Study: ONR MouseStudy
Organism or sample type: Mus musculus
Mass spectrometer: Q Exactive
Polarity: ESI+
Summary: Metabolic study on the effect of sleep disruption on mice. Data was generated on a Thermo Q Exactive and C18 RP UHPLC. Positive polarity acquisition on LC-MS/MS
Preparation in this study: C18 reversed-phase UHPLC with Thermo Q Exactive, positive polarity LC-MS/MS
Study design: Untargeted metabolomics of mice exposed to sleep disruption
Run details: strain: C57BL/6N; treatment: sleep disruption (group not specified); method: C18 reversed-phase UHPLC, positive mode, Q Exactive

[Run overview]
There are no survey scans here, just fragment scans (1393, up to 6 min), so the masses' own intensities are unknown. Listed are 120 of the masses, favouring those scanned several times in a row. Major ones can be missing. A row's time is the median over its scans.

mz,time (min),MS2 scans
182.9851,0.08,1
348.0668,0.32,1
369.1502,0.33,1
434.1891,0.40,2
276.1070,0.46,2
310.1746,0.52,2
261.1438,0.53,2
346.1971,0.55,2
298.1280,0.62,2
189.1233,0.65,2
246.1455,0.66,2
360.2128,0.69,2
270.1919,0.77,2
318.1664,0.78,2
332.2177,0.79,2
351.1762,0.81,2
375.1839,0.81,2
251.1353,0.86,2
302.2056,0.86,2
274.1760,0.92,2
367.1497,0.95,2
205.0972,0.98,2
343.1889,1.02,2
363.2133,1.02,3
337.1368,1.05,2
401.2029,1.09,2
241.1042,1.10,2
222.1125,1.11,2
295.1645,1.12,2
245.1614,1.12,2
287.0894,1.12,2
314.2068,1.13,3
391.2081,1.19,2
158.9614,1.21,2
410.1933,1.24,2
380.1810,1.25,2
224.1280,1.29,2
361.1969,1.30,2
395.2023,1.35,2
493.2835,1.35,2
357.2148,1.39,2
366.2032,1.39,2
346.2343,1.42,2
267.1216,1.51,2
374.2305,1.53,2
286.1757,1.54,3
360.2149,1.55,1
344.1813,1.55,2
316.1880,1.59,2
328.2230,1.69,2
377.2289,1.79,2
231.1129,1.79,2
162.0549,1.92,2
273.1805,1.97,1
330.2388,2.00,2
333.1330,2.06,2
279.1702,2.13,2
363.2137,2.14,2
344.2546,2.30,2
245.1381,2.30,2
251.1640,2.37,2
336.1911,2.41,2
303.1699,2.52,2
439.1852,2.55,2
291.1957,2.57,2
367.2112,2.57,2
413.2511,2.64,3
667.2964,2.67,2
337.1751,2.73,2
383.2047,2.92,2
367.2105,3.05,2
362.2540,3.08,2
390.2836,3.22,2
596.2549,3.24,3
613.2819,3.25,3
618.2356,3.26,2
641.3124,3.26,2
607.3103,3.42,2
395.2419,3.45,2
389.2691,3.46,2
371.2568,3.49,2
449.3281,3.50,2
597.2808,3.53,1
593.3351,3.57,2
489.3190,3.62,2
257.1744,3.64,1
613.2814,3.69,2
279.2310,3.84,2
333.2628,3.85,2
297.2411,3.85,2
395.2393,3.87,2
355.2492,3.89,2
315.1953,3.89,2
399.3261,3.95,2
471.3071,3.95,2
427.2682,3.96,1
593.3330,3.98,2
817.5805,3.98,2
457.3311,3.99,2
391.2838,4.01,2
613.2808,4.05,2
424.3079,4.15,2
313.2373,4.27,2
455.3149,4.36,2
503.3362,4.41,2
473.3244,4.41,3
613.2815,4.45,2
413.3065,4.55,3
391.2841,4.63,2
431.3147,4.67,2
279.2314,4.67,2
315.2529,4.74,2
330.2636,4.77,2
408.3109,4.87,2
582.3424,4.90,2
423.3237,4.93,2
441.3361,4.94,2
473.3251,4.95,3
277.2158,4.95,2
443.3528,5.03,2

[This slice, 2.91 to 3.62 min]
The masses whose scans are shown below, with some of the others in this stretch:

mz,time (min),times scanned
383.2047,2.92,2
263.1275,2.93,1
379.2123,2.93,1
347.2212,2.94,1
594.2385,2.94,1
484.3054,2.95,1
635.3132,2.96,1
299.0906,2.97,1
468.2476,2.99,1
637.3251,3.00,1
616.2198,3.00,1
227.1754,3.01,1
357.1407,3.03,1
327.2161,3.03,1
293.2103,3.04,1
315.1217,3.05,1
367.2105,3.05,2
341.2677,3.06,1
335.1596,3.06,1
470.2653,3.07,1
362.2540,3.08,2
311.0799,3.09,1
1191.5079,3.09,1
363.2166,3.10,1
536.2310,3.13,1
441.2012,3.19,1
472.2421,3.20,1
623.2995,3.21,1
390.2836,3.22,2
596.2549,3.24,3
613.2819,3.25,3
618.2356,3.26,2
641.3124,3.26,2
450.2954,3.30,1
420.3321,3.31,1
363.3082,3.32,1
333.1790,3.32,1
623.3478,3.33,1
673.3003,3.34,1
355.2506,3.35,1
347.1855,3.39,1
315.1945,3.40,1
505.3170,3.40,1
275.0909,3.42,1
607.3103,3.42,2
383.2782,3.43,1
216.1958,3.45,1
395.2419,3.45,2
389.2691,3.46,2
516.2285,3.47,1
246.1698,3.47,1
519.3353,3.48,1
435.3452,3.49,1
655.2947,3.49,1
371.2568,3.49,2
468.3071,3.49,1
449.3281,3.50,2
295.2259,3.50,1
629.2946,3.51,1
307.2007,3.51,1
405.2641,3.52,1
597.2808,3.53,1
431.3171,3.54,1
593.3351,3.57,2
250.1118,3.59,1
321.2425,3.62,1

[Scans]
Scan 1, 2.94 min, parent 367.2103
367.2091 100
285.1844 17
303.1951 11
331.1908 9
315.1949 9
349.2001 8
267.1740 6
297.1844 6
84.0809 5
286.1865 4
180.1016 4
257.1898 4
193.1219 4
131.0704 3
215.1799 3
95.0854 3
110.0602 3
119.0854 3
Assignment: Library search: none. No confident formula. Precursor loses H2O to 349.2001, 2 H2O to 331.1908, CH2O2 + H2O to 303.1951. By mass alone: 119.0854 C9H11+, 95.0854 C7H11+, 84.0809 C5H10N+.

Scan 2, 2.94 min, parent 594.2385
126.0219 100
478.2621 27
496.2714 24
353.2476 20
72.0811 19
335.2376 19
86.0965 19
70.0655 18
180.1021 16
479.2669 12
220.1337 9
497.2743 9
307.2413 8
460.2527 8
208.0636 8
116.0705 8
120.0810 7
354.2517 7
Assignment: C26H44NO10S2+; most likely C26H43NO10S2 as [M+H]+. No structure assigned. Confidence 0.85. Likely class: Steroids and steroid derivatives.
Structure candidates for C26H43NO10S2 [M+H]+, most likely first: CC(CCC(=O)NCCS(=O)(=O)O)C1CCC2C3C(O)CC4CC(=O)CCC4(C)C3CC(OS(=O)(=O)O)C12C (in silico): 6%; CC(CCC(=O)NCCS(=O)(=O)O)C1CCC2C3C(O)C=C4CC(OS(=O)(=O)O)CCC4(C)C3CC(O)C12C: 6%; CC(CCC(=O)NCCS(=O)(=O)O)C1CCC2C3C(OS(=O)(=O)O)CC4CC(=O)CCC4(C)C3CC(O)C12C (in silico): 4%; not listed: 84%
Peaks: 496.2714: C26H42NO6S+; 478.2621: C22H40NO10+; 353.2476: C24H33O2+; 335.2376: C24H31O+; 307.2413: C23H31+; 220.1337: C13H18NO2+; 208.0636: C7H14NO4S+; 180.1021: C10H14NO2+; 126.0219: C2H8NO3S+; 120.0810: C8H10N+; 116.0705: C5H10NO2+; 86.0965: C5H12N+; 72.0811: C4H10N+; 70.0655: C4H8N+

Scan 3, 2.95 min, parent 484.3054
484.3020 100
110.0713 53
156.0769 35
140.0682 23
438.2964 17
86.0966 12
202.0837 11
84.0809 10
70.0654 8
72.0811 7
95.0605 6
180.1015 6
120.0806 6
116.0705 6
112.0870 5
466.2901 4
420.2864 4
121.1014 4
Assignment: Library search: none. No confident formula. By mass alone: 121.1014 C9H13+, 120.0806 C8H10N+, 116.0705 C5H10NO2+, 95.0605 C5H7N2+, 86.0966 C5H12N+, 84.0809 C5H10N+, 72.0811 C4H10N+, 70.0654 C4H8N+.

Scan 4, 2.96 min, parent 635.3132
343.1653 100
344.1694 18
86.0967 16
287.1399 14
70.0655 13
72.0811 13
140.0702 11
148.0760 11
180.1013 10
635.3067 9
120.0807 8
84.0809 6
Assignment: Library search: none. No confident formula. By mass alone: 120.0807 C8H10N+, 86.0967 C5H12N+, 84.0809 C5H10N+, 72.0811 C4H10N+, 70.0655 C4H8N+.

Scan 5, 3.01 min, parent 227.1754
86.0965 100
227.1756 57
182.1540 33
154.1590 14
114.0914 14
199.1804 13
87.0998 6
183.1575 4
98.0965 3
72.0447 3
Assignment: Composition C12H23N2O2+; not identified further. Confidence 1.00.
Peaks: 227.1756: precursor; 199.1804: C11H23N2O+; 182.1540: C11H20NO+; 154.1590: C10H20N+; 114.0914: C6H12NO+; 86.0965: C5H12N+

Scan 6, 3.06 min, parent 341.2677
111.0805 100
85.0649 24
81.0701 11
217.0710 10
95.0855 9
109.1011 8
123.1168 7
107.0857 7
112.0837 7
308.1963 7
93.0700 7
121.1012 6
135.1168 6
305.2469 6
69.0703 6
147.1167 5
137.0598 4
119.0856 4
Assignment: C20H37O4+; most likely C20H36O4 as [M+H]+. No structure assigned. Confidence 0.86.
Peaks: 305.2469: C20H33O2+; 147.1167: C11H15+; 137.0598: C8H9O2+; 135.1168: C10H15+; 123.1168: C9H15+; 121.1012: C9H13+; 119.0856: C9H11+; 111.0805: C7H11O+; 109.1011: C8H13+; 107.0857: C8H11+; 95.0855: C7H11+; 93.0700: C7H9+; 85.0649: C5H9O+; 81.0701: C6H9+; 69.0703: C5H9+

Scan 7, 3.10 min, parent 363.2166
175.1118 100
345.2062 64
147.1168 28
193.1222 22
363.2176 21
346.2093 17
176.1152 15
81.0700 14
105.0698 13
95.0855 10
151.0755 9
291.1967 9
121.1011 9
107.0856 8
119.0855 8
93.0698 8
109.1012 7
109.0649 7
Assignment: Composition C21H31O5+; not identified further. Confidence 1.00.
Peaks: 363.2176: precursor; 345.2062: C21H29O4+; 291.1967: C18H27O3+; 193.1222: C12H17O2+; 175.1118: C12H15O+; 151.0755: C9H11O2+; 147.1168: C11H15+; 121.1011: C9H13+; 119.0855: C9H11+; 109.1012: C8H13+; 109.0649: C7H9O+; 107.0856: C8H11+; 105.0698: C8H9+; 95.0855: C7H11+; 93.0698: C7H9+; 81.0700: C6H9+

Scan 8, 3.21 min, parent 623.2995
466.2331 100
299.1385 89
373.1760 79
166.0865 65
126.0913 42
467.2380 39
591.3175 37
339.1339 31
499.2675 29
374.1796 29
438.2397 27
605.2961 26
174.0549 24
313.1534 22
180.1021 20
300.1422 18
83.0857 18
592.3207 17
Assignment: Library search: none. No confident formula. By mass alone: 83.0857 C6H11+.

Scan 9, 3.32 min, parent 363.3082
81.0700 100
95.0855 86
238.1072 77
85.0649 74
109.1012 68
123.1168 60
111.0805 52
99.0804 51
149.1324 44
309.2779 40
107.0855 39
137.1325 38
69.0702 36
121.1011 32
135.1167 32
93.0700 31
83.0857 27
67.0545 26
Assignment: C20H43O5+; most likely C20H42O5 as [M+H]+. No structure assigned. Confidence 0.92.
Peaks: 309.2779: C20H37O2+; 149.1324: C11H17+; 137.1325: C10H17+; 135.1167: C10H15+; 123.1168: C9H15+; 121.1011: C9H13+; 111.0805: C7H11O+; 109.1012: C8H13+; 107.0855: C8H11+; 99.0804: C6H11O+; 95.0855: C7H11+; 93.0700: C7H9+; 85.0649: C5H9O+; 83.0857: C6H11+; 81.0700: C6H9+; 69.0702: C5H9+; 67.0545: C5H7+

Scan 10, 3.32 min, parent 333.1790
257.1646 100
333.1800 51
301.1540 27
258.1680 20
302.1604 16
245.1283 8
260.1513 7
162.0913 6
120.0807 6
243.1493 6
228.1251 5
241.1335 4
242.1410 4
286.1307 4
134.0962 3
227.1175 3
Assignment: C18H25N2O4+; most likely C18H24N2O4 as [M+H]+. No structure assigned. Confidence 0.97.
Peaks: 333.1800: precursor; 302.1604: C17H22N2O3+•; 301.1540: C17H21N2O3+; 257.1646: C16H21N2O+; 245.1283: C14H17N2O2+; 243.1493: C15H19N2O+; 241.1335: C15H17N2O+; 162.0913: C10H12NO+; 120.0807: C8H10N+

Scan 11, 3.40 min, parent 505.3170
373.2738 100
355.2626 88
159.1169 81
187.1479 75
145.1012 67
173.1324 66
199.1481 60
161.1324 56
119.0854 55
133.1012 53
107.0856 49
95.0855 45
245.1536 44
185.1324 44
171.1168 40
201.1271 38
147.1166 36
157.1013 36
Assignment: Composition C29H45O7+; not identified further. Confidence 0.99.
Peaks: 373.2738: C24H37O3+; 355.2626: C24H35O2+; 245.1536: C16H21O2+; 201.1271: C14H17O+; 199.1481: C15H19+; 187.1479: C14H19+; 185.1324: C14H17+; 173.1324: C13H17+; 171.1168: C13H15+; 161.1324: C12H17+; 159.1169: C12H15+; 157.1013: C12H13+; 147.1166: C11H15+; 145.1012: C11H13+; 133.1012: C10H13+; 119.0854: C9H11+; 107.0856: C8H11+; 95.0855: C7H11+

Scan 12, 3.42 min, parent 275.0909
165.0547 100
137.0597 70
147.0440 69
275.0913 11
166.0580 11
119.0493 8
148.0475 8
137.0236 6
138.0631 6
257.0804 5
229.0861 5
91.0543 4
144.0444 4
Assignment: C15H15O5+; most likely C15H14O5 as [M+H]+. No structure assigned. Confidence 0.98. Likely class: Stilbenes.
Structure candidates for C15H14O5 [M+H]+, most likely first: 1,2-bis(3,4-dihydroxyphenyl)propan-1-one, CC(C(=O)c1ccc(O)c(O)c1)c1ccc(O)c(O)c1: 18%; not listed: 82%
Peaks: 275.0913: precursor; 257.0804: C15H13O4+; 229.0861: C14H13O3+; 165.0547: C9H9O3+; 147.0440: C9H7O2+; 137.0597: C8H9O2+; 137.0236: C7H5O3+; 119.0493: C8H7O+; 91.0543: C7H7+

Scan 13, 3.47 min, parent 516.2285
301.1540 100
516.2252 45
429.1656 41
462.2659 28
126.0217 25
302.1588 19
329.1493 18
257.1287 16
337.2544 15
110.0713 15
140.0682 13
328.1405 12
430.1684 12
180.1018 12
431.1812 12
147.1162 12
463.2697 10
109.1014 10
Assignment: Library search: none. No confident formula. By mass alone: 147.1162 C11H15+, 109.1014 C8H13+.

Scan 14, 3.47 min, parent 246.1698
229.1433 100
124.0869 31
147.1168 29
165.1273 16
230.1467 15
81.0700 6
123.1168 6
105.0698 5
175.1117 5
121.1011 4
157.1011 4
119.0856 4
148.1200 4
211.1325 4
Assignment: A weak lead: FA 12:2;O2, C12H20O4, [M+NH4]+. Confidence 0.58.
Peaks: 229.1433: C12H21O4+; 175.1117: C12H15O+; 165.1273: C11H17O+; 147.1168: C11H15+; 123.1168: C9H15+; 105.0698: C8H9+; 81.0700: C6H9+

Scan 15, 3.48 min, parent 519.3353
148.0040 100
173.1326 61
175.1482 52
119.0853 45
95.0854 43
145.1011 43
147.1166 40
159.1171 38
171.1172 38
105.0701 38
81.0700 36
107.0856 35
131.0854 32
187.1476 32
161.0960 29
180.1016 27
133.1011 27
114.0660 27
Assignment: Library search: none. No confident formula. By mass alone: 173.1326 C13H17+, 171.1172 C13H15+, 159.1171 C12H15+, 147.1166 C11H15+, 145.1011 C11H13+, 133.1011 C10H13+, 131.0854 C10H11+, 119.0853 C9H11+, 107.0856 C8H11+, 105.0701 C8H9+, 95.0854 C7H11+, 81.0700 C6H9+.

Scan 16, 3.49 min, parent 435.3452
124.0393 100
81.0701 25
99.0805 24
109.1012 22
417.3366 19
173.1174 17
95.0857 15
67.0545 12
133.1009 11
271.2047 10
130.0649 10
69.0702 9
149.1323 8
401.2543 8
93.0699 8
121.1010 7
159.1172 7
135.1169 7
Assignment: C27H47O4+; most likely C27H46O4 as [M+H]+. No structure assigned. Confidence 0.78. Likely class: Steroids and steroid derivatives.
Peaks: 417.3366: C27H45O3+; 173.1174: C9H17O3+; 159.1172: C12H15+; 149.1323: C11H17+; 135.1169: C10H15+; 133.1009: C10H13+; 121.1010: C9H13+; 109.1012: C8H13+; 99.0805: C6H11O+; 95.0857: C7H11+; 93.0699: C7H9+; 81.0701: C6H9+; 69.0702: C5H9+; 67.0545: C5H7+

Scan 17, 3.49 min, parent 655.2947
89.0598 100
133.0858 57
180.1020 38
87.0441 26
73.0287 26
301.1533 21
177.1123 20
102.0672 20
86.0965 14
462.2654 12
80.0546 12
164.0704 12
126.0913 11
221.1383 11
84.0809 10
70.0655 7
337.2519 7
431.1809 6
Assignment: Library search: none. No confident formula. By mass alone: 89.0598 C4H9O2+, 87.0441 C4H7O2+, 86.0965 C5H12N+, 84.0809 C5H10N+, 73.0287 C3H5O2+, 70.0655 C4H8N+.

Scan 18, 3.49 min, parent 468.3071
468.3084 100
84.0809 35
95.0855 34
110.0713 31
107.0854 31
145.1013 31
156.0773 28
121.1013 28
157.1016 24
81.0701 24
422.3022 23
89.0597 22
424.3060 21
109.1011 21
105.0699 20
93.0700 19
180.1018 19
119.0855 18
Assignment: Tentative composition C24H42N3O6+. A better scan would help confirm this. Confidence 0.70.
Peaks: 468.3084: precursor; 422.3022: C23H40N3O4+; 180.1018: C10H14NO2+; 157.1016: C12H13+; 156.0773: C6H10N3O2+; 145.1013: C11H13+; 121.1013: C9H13+; 119.0855: C9H11+; 110.0713: C5H8N3+; 109.1011: C8H13+; 107.0854: C8H11+; 105.0699: C8H9+; 95.0855: C7H11+; 93.0700: C7H9+; 84.0809: C5H10N+; 81.0701: C6H9+

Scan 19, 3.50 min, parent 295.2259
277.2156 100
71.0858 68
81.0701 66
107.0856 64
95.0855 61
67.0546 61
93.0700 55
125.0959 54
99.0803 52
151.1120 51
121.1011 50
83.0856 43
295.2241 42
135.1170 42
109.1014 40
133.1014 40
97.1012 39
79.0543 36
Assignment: C18H30O3, seen as [M+H]+: FA 18:3;O.
Peaks: 295.2241: precursor; 277.2156: C18H29O2+; 151.1120: C10H15O+; 135.1170: C10H15+; 133.1014: C10H13+; 125.0959: C8H13O+; 121.1011: C9H13+; 109.1014: C8H13+; 107.0856: C8H11+; 99.0803: C6H11O+; 97.1012: C7H13+; 95.0855: C7H11+; 93.0700: C7H9+; 83.0856: C6H11+; 81.0701: C6H9+; 79.0543: C6H7+; 71.0858: C5H11+; 67.0546: C5H7+

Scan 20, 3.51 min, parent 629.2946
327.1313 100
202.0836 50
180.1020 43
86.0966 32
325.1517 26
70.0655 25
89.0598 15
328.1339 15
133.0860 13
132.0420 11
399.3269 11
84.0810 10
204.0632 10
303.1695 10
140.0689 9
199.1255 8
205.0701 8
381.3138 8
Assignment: C33H42N4NaO7+; most likely C33H42N4O7 as [M+Na]+. No structure assigned. Confidence 0.83. Likely class: Tetrapyrroles and derivatives. This ion alone may not settle the call.
Peaks: 204.0632: C9H11NNaO3+; 180.1020: C10H14NO2+; 140.0689: C5H11NNaO2+; 132.0420: C6H7NNaO+; 86.0966: C5H12N+; 84.0810: C5H10N+; 70.0655: C4H8N+

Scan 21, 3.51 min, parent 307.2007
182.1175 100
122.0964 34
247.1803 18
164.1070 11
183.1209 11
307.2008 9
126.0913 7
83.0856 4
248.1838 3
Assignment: Tentative composition C17H27N2O3+. Confidence 0.51.
Peaks: 307.2008: precursor; 247.1803: C15H23N2O+; 182.1175: C10H16NO2+; 164.1070: C10H14NO+; 126.0913: C7H12NO+; 122.0964: C8H12N+; 83.0856: C6H11+

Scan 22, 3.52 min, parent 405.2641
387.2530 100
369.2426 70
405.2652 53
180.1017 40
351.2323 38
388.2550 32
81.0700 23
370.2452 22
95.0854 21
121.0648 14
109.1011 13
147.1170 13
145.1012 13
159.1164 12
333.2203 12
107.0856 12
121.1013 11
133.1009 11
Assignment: C24H37O5+; most likely C24H36O5 as [M+H]+. No structure assigned. Confidence 0.89.
Structure candidates for C24H36O5 [M+H]+, most likely first: 2beta,3beta-Dihydroxy-6-oxo-5alpha-chol-7-en-24-oic acid, CC(CCC(=O)O)C1CCC2C3=CC(=O)C4CC(O)C(O)CC4(C)C3CCC21C: 9%; 3alpha,12alpha-Dihydroxy-6-oxo-5beta-chol-7-en-24-oic Acid, CC(CCC(=O)O)C1CCC2C3=CC(=O)C4CC(O)CCC4(C)C3CC(O)C21C: 8%; 6,7-diketolithocholic acid, CC(CCC(=O)O)C1CCC2C3C(=O)C(=O)C4CC(O)CCC4(C)C3CCC12C: 6%; 3alpha-Hydroxy-1,7-dioxo-5beta-cholan-24-oic Acid, CC(CCC(=O)O)C1CCC2C3C(=O)CC4CC(O)CC(=O)C4(C)C3CCC12C: 6%; 7alpha,12alpha-dihydroxy-3-oxochol-4-en-24-oate, CC(CCC(=O)O)C1CCC2C3C(O)CC4=CC(=O)CCC4(C)C3CC(O)C12C: 4%; not listed: 67%
Peaks: 405.2652: precursor; 387.2530: C24H35O4+; 369.2426: C24H33O3+; 351.2323: C24H31O2+; 333.2203: C24H29O+; 159.1164: C12H15+; 147.1170: C11H15+; 145.1012: C11H13+; 133.1009: C10H13+; 121.1013: C9H13+; 121.0648: C8H9O+; 109.1011: C8H13+; 107.0856: C8H11+; 95.0854: C7H11+; 81.0700: C6H9+

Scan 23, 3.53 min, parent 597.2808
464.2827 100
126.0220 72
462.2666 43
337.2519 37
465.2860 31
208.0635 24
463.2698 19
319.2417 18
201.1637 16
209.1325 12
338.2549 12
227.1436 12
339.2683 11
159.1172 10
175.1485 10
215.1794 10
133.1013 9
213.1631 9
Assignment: [M+NH4]+ of C26H45NO9S2; a weak lead is Taurochenodeoxycholic acid 3-sulfate, CC(CCC(=O)NCCS(=O)(=O)O)C1CCC2C3C(O)CC4CC(OS(=O)(=O)O)CCC4(C)C3CCC12C or something close to it. Confidence 0.58.
Structure candidates for C26H45NO9S2 [M+NH4]+, most likely first: Taurochenodeoxycholic acid 3-sulfate, CC(CCC(=O)NCCS(=O)(=O)O)C1CCC2C3C(O)CC4CC(OS(=O)(=O)O)CCC4(C)C3CCC12C: 18%; Taurochenodeoxycholic acid 7-sulfate, CC(CCC(=O)NCCS(=O)(=O)O)C1CCC2C3C(OS(=O)(=O)O)CC4CC(O)CCC4(C)C3CCC12C: 4%; not listed: 78%
Peaks: 464.2827: C22H42NO9+; 462.2666: C22H40NO9+; 339.2683: C24H35O+; 227.1436: C16H19O+; 215.1794: C16H23+; 213.1631: C16H21+; 208.0635: C7H14NO4S+; 201.1637: C15H21+; 175.1485: C13H19+; 159.1172: C12H15+; 133.1013: C10H13+; 126.0220: C2H8NO3S+

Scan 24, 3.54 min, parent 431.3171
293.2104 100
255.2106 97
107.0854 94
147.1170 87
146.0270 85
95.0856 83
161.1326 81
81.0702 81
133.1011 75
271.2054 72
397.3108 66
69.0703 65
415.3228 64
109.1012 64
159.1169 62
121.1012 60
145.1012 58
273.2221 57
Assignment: Tentative composition C27H43O4+. Confidence 0.57.
Peaks: 293.2104: C18H29O3+; 273.2221: C19H29O+; 271.2054: C19H27O+; 255.2106: C19H27+; 161.1326: C12H17+; 159.1169: C12H15+; 147.1170: C11H15+; 145.1012: C11H13+; 133.1011: C10H13+; 121.1012: C9H13+; 109.1012: C8H13+; 107.0854: C8H11+; 95.0856: C7H11+; 81.0702: C6H9+; 69.0703: C5H9+

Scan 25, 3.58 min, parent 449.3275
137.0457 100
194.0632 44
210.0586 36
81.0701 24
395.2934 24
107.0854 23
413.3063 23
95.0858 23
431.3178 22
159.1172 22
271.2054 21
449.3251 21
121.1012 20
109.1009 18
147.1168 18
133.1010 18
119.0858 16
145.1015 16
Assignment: Composition C27H45O5+; not identified further. A better scan would help confirm this. Confidence 0.95.
Peaks: 449.3251: precursor; 431.3178: C27H43O4+; 413.3063: C27H41O3+; 395.2934: C27H39O2+; 271.2054: C19H27O+; 159.1172: C12H15+; 147.1168: C11H15+; 145.1015: C11H13+; 133.1010: C10H13+; 121.1012: C9H13+; 119.0858: C9H11+; 109.1009: C8H13+; 107.0854: C8H11+; 95.0858: C7H11+; 81.0701: C6H9+

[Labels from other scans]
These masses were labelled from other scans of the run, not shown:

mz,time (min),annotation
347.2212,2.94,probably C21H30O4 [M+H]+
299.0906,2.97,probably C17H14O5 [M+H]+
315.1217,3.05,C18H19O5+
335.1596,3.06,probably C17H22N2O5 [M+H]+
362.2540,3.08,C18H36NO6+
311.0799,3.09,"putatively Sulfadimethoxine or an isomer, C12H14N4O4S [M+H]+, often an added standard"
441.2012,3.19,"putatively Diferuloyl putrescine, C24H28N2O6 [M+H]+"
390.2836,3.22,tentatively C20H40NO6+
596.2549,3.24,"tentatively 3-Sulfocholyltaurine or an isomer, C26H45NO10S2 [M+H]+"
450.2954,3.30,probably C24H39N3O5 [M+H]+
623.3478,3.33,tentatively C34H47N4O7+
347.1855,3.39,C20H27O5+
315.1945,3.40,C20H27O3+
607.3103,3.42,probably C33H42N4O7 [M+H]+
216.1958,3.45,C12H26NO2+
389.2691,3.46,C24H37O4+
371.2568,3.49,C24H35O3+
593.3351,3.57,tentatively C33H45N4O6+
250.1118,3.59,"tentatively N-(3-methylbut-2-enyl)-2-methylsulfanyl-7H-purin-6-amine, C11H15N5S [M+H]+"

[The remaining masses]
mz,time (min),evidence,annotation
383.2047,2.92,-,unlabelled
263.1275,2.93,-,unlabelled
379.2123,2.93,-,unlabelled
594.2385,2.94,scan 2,probably C26H43NO10S2 [M+H]+
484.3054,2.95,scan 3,unlabelled
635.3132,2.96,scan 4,unlabelled
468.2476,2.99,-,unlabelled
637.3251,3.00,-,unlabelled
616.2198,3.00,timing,probably [M+Na]+ of the molecule that gives 594.2385 (C26H43NO10S2)
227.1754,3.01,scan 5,C12H23N2O2+
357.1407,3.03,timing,probably [M+Na]+ of the molecule that gives 335.1596 (C17H22N2O5)
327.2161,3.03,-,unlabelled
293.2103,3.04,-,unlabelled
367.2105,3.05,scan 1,unlabelled
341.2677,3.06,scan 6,probably C20H36O4 [M+H]+
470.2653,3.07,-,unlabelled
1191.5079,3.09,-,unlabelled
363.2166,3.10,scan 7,C21H31O5+
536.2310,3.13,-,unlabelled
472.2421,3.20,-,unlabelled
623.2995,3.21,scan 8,unlabelled
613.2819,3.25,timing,probably [M+NH4]+ of the molecule that gives 596.2549 (tentatively 3-Sulfocholyltaurine or an isomer)
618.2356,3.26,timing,probably [M+Na]+ of the molecule that gives 596.2549 (tentatively 3-Sulfocholyltaurine or an isomer)
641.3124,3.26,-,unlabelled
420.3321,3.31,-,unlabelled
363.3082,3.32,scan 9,probably C20H42O5 [M+H]+
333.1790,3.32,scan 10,probably C18H24N2O4 [M+H]+
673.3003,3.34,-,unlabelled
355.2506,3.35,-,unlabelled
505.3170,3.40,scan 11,C29H45O7+
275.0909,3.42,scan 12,probably C15H14O5 [M+H]+
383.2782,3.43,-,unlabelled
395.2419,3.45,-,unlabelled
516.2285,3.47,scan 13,unlabelled
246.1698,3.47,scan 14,"tentatively FA 12:2;O2, C12H20O4 [M+NH4]+"
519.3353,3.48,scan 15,unlabelled
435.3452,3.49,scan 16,probably C27H46O4 [M+H]+
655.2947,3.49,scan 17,unlabelled
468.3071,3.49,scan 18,tentatively C24H42N3O6+
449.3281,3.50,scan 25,probably C27H45O5+
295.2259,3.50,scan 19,"putatively FA 18:3;O, C18H30O3 [M+H]+"
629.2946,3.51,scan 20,probably C33H42N4O7 [M+Na]+
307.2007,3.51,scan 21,tentatively C17H27N2O3+
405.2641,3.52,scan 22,probably C24H36O5 [M+H]+
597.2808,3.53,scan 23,"tentatively Taurochenodeoxycholic acid 3-sulfate or an isomer, C26H45NO9S2 [M+NH4]+"
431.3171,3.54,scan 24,tentatively C27H43O4+
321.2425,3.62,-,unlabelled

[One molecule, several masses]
- At 2.94 min, 2 masses probably come from one molecule, C26H43NO10S2: 594.2385 [M+H]+ and 616.2198 [M+Na]+.
- At 3.06 min, 2 masses probably come from one molecule, C17H22N2O5: 335.1596 [M+H]+ and 357.1407 [M+Na]+.
- At 3.24 min, 3 masses probably come from one molecule, tentatively 3-Sulfocholyltaurine or an isomer (C26H45NO10S2): 596.2549 [M+H]+, 618.2356 [M+Na]+ and 613.2819 [M+NH4]+.